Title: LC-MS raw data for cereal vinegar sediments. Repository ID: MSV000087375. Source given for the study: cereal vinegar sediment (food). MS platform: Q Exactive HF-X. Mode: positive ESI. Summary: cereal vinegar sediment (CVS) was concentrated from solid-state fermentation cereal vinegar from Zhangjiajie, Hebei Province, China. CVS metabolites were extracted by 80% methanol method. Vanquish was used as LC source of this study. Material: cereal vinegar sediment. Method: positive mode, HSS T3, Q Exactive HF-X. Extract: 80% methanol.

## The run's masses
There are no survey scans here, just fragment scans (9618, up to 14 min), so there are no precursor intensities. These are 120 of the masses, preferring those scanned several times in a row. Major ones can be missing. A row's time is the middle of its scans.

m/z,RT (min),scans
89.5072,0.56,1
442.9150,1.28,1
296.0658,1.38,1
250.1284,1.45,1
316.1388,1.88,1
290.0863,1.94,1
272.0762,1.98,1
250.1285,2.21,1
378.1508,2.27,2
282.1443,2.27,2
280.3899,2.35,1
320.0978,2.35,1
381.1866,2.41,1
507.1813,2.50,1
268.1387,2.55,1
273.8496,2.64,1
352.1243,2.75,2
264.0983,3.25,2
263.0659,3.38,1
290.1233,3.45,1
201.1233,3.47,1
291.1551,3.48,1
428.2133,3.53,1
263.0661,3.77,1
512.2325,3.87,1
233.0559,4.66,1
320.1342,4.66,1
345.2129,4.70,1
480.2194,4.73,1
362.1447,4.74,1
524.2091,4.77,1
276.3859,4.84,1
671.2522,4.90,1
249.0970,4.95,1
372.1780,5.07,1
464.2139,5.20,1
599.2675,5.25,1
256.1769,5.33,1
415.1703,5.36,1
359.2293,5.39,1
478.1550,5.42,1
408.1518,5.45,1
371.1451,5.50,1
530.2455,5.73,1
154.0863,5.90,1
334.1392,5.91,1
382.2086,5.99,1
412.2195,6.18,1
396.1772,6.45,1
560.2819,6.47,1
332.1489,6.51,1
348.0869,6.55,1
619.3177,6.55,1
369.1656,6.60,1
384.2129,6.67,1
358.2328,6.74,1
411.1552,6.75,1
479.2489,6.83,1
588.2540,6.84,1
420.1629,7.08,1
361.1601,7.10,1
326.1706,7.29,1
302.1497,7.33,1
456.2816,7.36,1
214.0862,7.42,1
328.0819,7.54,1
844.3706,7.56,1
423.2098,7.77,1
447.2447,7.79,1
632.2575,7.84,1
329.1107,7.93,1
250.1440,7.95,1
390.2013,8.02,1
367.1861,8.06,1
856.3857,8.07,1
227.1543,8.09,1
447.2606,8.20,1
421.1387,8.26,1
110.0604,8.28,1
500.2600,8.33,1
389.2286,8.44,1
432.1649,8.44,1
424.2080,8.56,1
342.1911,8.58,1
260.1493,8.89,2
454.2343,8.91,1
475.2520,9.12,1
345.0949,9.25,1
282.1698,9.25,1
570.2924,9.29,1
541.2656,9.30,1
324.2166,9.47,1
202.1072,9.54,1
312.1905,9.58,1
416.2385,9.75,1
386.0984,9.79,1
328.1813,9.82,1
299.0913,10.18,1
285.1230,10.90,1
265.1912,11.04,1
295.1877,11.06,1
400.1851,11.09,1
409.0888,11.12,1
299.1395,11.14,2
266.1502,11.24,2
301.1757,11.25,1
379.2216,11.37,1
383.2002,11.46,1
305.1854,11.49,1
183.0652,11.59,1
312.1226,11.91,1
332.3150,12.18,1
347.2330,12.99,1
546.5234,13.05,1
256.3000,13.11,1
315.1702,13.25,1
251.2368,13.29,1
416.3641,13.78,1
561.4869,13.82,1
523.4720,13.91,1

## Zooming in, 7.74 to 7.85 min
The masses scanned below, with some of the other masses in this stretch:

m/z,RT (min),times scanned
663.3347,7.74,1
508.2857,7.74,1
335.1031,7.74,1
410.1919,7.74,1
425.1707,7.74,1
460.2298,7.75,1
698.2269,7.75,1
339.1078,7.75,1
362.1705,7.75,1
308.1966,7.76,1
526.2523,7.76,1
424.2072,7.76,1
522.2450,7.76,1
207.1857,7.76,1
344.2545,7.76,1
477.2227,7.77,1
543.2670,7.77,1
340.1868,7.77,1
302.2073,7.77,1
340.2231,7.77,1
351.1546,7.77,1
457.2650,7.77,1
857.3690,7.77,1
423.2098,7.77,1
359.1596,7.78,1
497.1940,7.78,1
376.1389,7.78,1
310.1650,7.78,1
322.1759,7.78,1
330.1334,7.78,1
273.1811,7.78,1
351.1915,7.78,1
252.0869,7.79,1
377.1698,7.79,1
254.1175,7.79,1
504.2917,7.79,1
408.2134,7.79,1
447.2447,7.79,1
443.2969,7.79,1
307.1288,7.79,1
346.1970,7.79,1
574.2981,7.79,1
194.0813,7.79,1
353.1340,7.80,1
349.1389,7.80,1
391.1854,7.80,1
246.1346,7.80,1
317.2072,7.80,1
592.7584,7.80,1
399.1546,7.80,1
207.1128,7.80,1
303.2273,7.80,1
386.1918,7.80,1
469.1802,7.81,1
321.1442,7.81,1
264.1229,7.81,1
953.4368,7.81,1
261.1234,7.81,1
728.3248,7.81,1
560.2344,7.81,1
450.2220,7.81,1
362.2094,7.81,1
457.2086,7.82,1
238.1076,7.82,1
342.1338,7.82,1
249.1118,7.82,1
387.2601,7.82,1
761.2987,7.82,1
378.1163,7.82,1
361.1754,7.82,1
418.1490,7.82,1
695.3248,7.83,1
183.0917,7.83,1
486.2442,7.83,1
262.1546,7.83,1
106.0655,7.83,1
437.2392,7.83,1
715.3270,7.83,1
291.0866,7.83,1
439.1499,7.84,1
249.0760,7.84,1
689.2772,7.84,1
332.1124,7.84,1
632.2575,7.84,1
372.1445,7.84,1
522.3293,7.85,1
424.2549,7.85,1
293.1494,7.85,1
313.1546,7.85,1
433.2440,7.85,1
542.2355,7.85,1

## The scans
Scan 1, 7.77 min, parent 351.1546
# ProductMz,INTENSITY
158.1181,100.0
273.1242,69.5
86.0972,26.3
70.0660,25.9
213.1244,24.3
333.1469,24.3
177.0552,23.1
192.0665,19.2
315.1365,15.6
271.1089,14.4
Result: Assigned product ions: 273.1242 C15H17N2O3+, 158.1181 C8H16NO2+, 86.0972 C5H12N+. Ion formula probably C17H23N2O6+.

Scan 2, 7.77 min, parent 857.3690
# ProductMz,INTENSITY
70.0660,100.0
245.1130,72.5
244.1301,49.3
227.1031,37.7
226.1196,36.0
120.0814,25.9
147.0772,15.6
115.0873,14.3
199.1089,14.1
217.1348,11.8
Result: Ion formula probably C42H54N6NaO12+. This ion alone may not settle the call.

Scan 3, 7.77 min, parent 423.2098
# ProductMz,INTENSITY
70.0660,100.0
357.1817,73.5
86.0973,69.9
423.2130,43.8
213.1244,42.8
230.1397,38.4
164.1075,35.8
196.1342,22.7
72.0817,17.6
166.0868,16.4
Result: Fragments with one fitting formula: 164.1075 C10H14NO+, 86.0973 C5H12N+, 72.0817 C4H10N+, 70.0660 C4H8N+.

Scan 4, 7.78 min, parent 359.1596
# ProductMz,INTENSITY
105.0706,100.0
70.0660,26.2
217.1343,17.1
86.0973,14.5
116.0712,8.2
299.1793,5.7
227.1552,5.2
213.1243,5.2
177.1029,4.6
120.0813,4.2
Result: Formula candidates: C19H23N2O5+, score 0.59. If right, neutral C19H22N2O5, [M+H]+. Under C19H23N2O5+: assigned ions: 217.1343 C13H17N2O+, 105.0706 C8H9+, 86.0973 C5H12N+, 70.0660 C4H8N+.

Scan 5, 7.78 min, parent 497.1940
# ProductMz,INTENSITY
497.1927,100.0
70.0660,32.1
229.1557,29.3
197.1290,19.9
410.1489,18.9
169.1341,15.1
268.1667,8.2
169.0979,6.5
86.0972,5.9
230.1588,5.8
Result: Fragments with one fitting formula: 169.1341 C9H17N2O+, 169.0979 C8H13N2O2+, 86.0972 C5H12N+, 70.0660 C4H8N+.

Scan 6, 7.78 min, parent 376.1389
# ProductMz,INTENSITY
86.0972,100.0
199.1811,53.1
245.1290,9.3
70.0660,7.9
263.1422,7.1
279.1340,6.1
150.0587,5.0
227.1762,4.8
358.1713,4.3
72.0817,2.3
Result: Fragments with one fitting formula: 86.0972 C5H12N+, 70.0660 C4H8N+.

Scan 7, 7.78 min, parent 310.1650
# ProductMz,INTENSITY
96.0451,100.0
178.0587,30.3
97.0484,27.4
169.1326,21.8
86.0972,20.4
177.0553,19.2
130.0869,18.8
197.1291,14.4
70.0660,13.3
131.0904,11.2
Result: Assigned product ions: 177.0553 C10H9O3+, 130.0869 C6H12NO2+, 96.0451 C5H6NO+, 86.0972 C5H12N+, 70.0660 C4H8N+. Ion formula probably C16H24NO5+.

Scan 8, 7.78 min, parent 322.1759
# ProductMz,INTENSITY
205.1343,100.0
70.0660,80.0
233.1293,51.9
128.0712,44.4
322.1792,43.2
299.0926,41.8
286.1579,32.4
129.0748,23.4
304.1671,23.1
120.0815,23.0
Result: Mass differences fit H2O to 304.1671. Likely formula C16H23N3O4 ([M+H]+, ion C16H24N3O4+).

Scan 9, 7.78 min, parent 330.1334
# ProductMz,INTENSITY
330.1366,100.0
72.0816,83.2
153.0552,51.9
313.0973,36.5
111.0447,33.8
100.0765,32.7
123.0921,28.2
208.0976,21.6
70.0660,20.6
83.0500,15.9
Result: Peaks explained: 153.0552 C8H9O3+, 111.0447 C6H7O2+, 72.0816 C4H10N+. Ion formula probably C18H20NO5+.

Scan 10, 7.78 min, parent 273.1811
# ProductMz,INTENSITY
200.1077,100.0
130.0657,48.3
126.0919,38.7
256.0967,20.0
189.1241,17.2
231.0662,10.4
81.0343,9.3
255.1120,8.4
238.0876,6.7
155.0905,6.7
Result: Fragments with one fitting formula: 126.0919 C7H12NO+, 81.0343 C5H5O+. Formula candidates: C13H25N2O4+, score 0.11.

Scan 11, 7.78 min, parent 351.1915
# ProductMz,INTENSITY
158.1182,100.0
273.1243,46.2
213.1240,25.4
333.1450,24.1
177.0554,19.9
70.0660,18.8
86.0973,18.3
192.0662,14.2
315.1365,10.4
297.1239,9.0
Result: Assigned product ions: 273.1243 C15H17N2O3+, 213.1240 C10H17N2O3+, 177.0554 C10H9O3+, 158.1182 C8H16NO2+. Likely formula C18H26N2O5 ([M+H]+, ion C18H27N2O5+).

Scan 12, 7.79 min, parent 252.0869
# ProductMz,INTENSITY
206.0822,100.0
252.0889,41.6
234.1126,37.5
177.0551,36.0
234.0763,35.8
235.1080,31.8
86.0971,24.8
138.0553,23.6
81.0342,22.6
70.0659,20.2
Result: Fragments: 234.0763 C12H12NO4+, 206.0822 C11H12NO3+, 177.0551 C10H9O3+. Composition C12H14NO5+; not identified further.

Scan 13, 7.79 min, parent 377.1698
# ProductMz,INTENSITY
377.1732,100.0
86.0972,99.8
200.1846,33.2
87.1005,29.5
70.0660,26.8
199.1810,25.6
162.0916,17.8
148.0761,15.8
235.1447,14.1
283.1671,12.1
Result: Ion formula probably C19H25N2O6+. This scan alone may not settle the call.

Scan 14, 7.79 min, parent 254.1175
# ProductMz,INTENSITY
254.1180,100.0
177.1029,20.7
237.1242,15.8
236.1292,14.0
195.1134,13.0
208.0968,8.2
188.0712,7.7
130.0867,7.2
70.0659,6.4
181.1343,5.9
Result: Fragments with one fitting formula: 130.0867 C6H12NO2+, 70.0659 C4H8N+.

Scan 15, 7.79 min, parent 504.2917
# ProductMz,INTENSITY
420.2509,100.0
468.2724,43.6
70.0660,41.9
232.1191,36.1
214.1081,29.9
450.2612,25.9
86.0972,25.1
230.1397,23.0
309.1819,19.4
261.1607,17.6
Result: Mass differences fit 2 H2O to 468.2724, 3 H2O to 450.2612. Fragments with one fitting formula: 86.0972 C5H12N+, 70.0660 C4H8N+. Formula candidates: C23H42N3O9+, score 0.25.

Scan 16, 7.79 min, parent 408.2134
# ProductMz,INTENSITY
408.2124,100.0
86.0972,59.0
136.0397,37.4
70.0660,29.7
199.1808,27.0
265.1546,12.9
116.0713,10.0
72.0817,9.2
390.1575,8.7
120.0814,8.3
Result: Peaks explained: 199.1808 C11H23N2O+, 136.0397 C7H6NO2+, 116.0713 C5H10NO2+, 86.0972 C5H12N+, 72.0817 C4H10N+, 70.0660 C4H8N+. Likely formula C20H29N3O6 ([M+H]+, ion C20H30N3O6+).

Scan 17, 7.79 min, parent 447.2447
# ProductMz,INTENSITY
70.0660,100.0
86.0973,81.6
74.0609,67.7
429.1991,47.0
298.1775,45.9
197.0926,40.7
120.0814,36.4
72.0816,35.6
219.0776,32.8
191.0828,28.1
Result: Ion formula probably C19H35N4O8+. The call may need more than this one scan.

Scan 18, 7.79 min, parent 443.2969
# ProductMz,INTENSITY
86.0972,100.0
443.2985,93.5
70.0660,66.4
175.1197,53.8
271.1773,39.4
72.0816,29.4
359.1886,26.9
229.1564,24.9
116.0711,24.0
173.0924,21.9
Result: Likely formula C20H38N6O5 ([M+H]+, ion C20H39N6O5+).

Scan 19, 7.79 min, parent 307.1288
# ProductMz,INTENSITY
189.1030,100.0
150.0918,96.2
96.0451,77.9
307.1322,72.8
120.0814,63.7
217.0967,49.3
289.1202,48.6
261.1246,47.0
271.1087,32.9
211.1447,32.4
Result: Assigned product ions: 189.1030 C11H13N2O+, 150.0918 C9H12NO+, 96.0451 C5H6NO+. Likely formula C15H18N2O5 ([M+H]+, ion C15H19N2O5+).

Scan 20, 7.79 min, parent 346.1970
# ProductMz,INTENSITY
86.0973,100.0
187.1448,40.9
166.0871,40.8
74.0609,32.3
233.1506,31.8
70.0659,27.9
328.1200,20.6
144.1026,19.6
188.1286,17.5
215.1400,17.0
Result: Assigned product ions: 187.1448 C9H19N2O2+, 166.0871 C9H12NO2+, 86.0973 C5H12N+. Ion formula probably C15H28N3O6+.

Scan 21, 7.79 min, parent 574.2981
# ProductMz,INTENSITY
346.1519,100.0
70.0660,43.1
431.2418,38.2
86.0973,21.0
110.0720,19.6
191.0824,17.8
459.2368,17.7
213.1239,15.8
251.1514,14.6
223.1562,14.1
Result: Assigned product ions: 431.2418 C21H31N6O4+, 346.1519 C16H20N5O4+, 191.0824 C10H11N2O2+, 110.0720 C5H8N3+, 86.0973 C5H12N+, 70.0660 C4H8N+. Likely formula C27H39N7O7 ([M+H]+, ion C27H40N7O7+).

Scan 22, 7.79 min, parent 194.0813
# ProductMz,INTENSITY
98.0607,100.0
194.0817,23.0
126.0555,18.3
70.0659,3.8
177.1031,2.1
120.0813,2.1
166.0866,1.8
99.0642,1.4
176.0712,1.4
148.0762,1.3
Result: Fragment formulas: 126.0555 C6H8NO2+, 98.0607 C5H8NO+. Ion formula probably C10H12NO3+.

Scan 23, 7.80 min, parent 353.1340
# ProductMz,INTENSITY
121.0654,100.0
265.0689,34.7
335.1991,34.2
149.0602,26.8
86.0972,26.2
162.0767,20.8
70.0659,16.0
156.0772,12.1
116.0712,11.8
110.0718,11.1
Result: Ion formula probably C16H21N2O7+. This ion alone may not settle the call.

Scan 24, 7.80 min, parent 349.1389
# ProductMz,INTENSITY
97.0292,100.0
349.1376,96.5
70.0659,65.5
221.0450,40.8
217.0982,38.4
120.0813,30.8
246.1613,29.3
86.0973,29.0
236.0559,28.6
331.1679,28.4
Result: Mass differences fit C5H8O4 to 217.0982. Formula candidates: C17H21N2O6+, score 0.82. If right, neutral C17H20N2O6, [M+H]+. Under C17H21N2O6+: fragments: 221.0450 C11H9O5+, 217.0982 C12H13N2O2+, 97.0292 C5H5O2+, 70.0659 C4H8N+.

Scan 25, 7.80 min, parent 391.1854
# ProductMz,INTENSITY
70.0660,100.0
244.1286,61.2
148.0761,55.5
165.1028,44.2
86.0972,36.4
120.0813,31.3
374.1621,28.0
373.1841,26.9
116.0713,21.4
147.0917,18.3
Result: Fragments with one fitting formula: 165.1028 C9H13N2O+, 120.0813 C8H10N+, 116.0713 C5H10NO2+, 86.0972 C5H12N+, 70.0660 C4H8N+.

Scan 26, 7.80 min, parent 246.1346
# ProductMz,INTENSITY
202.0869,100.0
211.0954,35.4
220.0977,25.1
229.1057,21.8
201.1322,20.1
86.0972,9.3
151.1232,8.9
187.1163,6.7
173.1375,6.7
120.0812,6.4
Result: Ion formula probably C11H20NO5+. This scan alone may not settle the call. Some main peaks are unassigned, so the spectrum may be mixed.

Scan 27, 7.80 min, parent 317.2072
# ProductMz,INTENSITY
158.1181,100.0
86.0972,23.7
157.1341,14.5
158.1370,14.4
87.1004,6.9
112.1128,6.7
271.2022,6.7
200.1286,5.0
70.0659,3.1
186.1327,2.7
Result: Peaks explained: 271.2022 C14H27N2O3+, 200.1286 C10H18NO3+, 158.1181 C8H16NO2+, 157.1341 C8H17N2O+, 112.1128 C7H14N+, 86.0972 C5H12N+. Likely formula C15H28N2O5 ([M+H]+, ion C15H29N2O5+). Class: Carboxylic acids and derivatives.

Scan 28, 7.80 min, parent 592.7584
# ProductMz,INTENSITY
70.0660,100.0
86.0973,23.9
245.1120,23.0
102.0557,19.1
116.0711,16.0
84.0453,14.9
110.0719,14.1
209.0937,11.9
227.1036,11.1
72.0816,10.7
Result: Fragments with one fitting formula: 116.0711 C5H10NO2+, 102.0557 C4H8NO2+, 86.0973 C5H12N+, 84.0453 C4H6NO+, 70.0660 C4H8N+.

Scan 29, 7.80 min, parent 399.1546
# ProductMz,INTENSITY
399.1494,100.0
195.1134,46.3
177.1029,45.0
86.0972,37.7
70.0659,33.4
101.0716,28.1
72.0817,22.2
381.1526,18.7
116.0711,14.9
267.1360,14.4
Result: Formula candidates: C21H23N2O6+, score 0.57. If right, neutral C21H22N2O6, [M+H]+. Under C21H23N2O6+: peaks explained: 195.1134 C10H15N2O2+, 177.1029 C10H13N2O+, 86.0972 C5H12N+.

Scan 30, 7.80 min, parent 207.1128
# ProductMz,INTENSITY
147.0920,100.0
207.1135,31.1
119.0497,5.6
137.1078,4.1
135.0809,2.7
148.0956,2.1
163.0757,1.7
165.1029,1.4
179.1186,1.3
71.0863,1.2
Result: Fragment formulas: 147.0920 C9H11N2+, 137.1078 C8H13N2+, 119.0497 C8H7O+. Composition C11H15N2O2+; not identified further.

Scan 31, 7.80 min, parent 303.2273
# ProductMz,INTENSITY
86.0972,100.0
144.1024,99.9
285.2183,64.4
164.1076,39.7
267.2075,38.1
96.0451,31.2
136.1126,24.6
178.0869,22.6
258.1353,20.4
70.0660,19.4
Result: Assigned product ions: 285.2183 C15H29N2O3+, 144.1024 C7H14NO2+, 86.0972 C5H12N+. Ion formula probably C15H31N2O4+.

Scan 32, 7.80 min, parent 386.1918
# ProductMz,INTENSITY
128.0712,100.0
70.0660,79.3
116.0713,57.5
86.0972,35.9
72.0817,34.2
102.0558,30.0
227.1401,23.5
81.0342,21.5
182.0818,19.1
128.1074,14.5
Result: Peaks explained: 128.0712 C6H10NO2+, 116.0713 C5H10NO2+, 70.0660 C4H8N+. Likely formula C17H27N3O7 ([M+H]+, ion C17H28N3O7+).

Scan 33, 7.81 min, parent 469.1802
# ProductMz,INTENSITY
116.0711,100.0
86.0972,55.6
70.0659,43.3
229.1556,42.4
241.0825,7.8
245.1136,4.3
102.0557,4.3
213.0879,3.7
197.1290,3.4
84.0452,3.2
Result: Fragments with one fitting formula: 116.0711 C5H10NO2+, 86.0972 C5H12N+, 70.0659 C4H8N+.

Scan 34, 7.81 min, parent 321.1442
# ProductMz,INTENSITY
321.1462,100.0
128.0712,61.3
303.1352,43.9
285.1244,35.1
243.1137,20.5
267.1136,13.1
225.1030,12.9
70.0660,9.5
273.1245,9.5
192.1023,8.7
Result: Composition C16H21N2O5+; not identified further.

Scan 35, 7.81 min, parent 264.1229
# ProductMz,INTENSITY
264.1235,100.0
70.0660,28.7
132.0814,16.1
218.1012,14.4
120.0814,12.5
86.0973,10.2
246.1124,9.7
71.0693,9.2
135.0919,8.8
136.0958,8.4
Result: Mass differences fit H2O to 246.1124, C5H8O4 to 132.0814. Peaks explained: 132.0814 C9H10N+, 120.0814 C8H10N+, 70.0660 C4H8N+. Likely formula C14H17NO4 ([M+H]+, ion C14H18NO4+).

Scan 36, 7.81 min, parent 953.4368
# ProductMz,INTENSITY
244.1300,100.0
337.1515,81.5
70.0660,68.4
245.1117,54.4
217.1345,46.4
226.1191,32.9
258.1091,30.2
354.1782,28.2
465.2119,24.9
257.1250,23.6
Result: Fragments with one fitting formula: 70.0660 C4H8N+.

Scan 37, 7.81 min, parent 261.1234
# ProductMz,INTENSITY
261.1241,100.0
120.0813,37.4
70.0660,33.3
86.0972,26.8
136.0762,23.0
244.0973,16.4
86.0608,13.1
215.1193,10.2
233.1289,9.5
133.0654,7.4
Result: Fragment formulas: 136.0762 C8H10NO+, 120.0813 C8H10N+, 86.0972 C5H12N+, 70.0660 C4H8N+. Composition C14H17N2O3+; not identified further. Class: Carboxylic acids and derivatives. May be an in-source fragment.

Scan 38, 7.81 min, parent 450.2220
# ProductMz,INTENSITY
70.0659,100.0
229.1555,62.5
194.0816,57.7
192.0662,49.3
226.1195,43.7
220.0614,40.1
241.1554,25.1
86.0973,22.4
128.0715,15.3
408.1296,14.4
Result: Fragments with one fitting formula: 128.0715 C6H10NO2+, 86.0973 C5H12N+, 70.0659 C4H8N+.

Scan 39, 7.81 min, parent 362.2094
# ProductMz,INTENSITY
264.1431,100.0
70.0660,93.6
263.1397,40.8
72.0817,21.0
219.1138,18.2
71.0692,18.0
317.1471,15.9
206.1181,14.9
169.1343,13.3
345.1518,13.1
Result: Ion formula probably C16H30N3O6+. The selected precursor is its M+2 isotope peak.

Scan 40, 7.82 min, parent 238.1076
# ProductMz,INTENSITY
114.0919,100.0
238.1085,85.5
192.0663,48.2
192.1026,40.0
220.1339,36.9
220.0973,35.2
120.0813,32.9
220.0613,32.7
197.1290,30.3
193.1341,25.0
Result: Fragment formulas: 192.0663 C10H10NO3+, 114.0919 C6H12NO+. Composition C12H16NO4+; not identified further.

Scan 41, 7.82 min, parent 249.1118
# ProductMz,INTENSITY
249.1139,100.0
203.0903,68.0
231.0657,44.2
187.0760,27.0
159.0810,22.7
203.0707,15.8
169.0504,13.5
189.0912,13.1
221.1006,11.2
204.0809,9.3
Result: Mass differences fit C2H6O to 203.0707, C2H4O2 to 189.0912. Fragments with one fitting formula: 169.0504 C8H9O4+.

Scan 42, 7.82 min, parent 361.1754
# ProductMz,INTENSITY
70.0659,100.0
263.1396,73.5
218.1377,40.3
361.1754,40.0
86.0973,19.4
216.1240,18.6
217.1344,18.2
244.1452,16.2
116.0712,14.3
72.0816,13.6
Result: Fragments with one fitting formula: 116.0712 C5H10NO2+, 86.0973 C5H12N+, 72.0816 C4H10N+, 70.0659 C4H8N+.

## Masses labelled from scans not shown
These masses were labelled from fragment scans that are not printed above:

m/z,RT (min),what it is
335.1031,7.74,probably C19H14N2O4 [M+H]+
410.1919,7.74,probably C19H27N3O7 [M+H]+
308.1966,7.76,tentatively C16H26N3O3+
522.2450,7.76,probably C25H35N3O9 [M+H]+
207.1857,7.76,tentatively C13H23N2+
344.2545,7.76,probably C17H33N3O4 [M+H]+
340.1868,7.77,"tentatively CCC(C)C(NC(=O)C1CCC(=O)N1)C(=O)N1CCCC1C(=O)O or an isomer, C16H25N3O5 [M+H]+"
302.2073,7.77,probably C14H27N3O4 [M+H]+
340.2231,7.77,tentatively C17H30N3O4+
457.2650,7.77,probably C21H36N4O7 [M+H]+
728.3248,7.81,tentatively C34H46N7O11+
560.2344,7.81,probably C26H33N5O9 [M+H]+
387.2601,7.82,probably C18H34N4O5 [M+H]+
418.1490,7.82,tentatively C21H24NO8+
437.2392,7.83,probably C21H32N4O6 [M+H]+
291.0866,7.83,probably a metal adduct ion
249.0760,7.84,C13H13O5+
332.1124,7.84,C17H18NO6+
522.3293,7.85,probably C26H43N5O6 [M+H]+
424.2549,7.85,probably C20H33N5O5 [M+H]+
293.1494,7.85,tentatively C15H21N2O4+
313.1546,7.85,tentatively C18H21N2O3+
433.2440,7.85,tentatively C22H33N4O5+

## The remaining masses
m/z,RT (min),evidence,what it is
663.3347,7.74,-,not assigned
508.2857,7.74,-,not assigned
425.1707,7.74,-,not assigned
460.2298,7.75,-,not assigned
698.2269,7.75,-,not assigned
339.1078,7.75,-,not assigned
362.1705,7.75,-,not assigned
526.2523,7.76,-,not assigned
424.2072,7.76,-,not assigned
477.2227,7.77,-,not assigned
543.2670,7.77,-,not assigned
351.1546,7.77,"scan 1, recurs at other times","tentatively C17H23N2O6+ (perhaps background, or a peak's tail)"
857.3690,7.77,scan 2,tentatively C42H54N6NaO12+
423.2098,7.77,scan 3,not assigned
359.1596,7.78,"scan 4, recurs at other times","not assigned (perhaps background, or a peak's tail)"
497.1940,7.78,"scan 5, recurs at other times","not assigned (perhaps background, or a peak's tail)"
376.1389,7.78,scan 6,not assigned
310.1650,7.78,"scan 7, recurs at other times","tentatively C16H24NO5+ (perhaps background, or a peak's tail)"
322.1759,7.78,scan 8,probably C16H23N3O4 [M+H]+
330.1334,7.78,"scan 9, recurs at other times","tentatively C18H20NO5+ (perhaps background, or a peak's tail)"
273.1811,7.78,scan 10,not assigned
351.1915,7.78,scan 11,probably C18H26N2O5 [M+H]+
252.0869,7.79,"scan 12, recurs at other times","C12H14NO5+ (perhaps background, or a peak's tail)"
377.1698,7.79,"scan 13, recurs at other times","tentatively C19H25N2O6+ (perhaps background, or a peak's tail)"
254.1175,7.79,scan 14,not assigned
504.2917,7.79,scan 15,not assigned
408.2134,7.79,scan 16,probably C20H29N3O6 [M+H]+
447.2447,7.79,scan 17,tentatively C19H35N4O8+
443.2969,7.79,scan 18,probably C20H38N6O5 [M+H]+
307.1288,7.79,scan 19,probably C15H18N2O5 [M+H]+
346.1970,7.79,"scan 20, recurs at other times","tentatively C15H28N3O6+ (perhaps background, or a peak's tail)"
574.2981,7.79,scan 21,probably C27H39N7O7 [M+H]+
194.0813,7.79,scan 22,tentatively C10H12NO3+
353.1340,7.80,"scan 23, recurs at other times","tentatively C16H21N2O7+ (perhaps background, or a peak's tail)"
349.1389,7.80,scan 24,not assigned
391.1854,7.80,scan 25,not assigned
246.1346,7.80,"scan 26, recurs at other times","tentatively C11H20NO5+ (the spectrum may be mixed) (perhaps background, or a peak's tail)"
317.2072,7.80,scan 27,probably C15H28N2O5 [M+H]+
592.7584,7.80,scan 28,not assigned
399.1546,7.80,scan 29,not assigned
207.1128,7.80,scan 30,C11H15N2O2+
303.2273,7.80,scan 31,tentatively C15H31N2O4+
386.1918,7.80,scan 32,probably C17H27N3O7 [M+H]+
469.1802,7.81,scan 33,not assigned
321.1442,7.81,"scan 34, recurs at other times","C16H21N2O5+ (perhaps background, or a peak's tail)"
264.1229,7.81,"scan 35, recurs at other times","probably C14H17NO4 [M+H]+ (perhaps background, or a peak's tail)"
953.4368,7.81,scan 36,not assigned
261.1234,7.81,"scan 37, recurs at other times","C14H17N2O3+ (perhaps background, or a peak's tail)"
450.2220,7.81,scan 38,not assigned
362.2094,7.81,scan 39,perhaps an isotope peak of C16H30N3O6+
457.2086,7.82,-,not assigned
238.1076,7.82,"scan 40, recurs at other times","C12H16NO4+ (perhaps background, or a peak's tail)"
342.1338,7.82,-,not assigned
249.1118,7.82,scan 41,not assigned
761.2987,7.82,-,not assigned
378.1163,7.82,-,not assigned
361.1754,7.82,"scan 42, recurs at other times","not assigned (perhaps background, or a peak's tail)"
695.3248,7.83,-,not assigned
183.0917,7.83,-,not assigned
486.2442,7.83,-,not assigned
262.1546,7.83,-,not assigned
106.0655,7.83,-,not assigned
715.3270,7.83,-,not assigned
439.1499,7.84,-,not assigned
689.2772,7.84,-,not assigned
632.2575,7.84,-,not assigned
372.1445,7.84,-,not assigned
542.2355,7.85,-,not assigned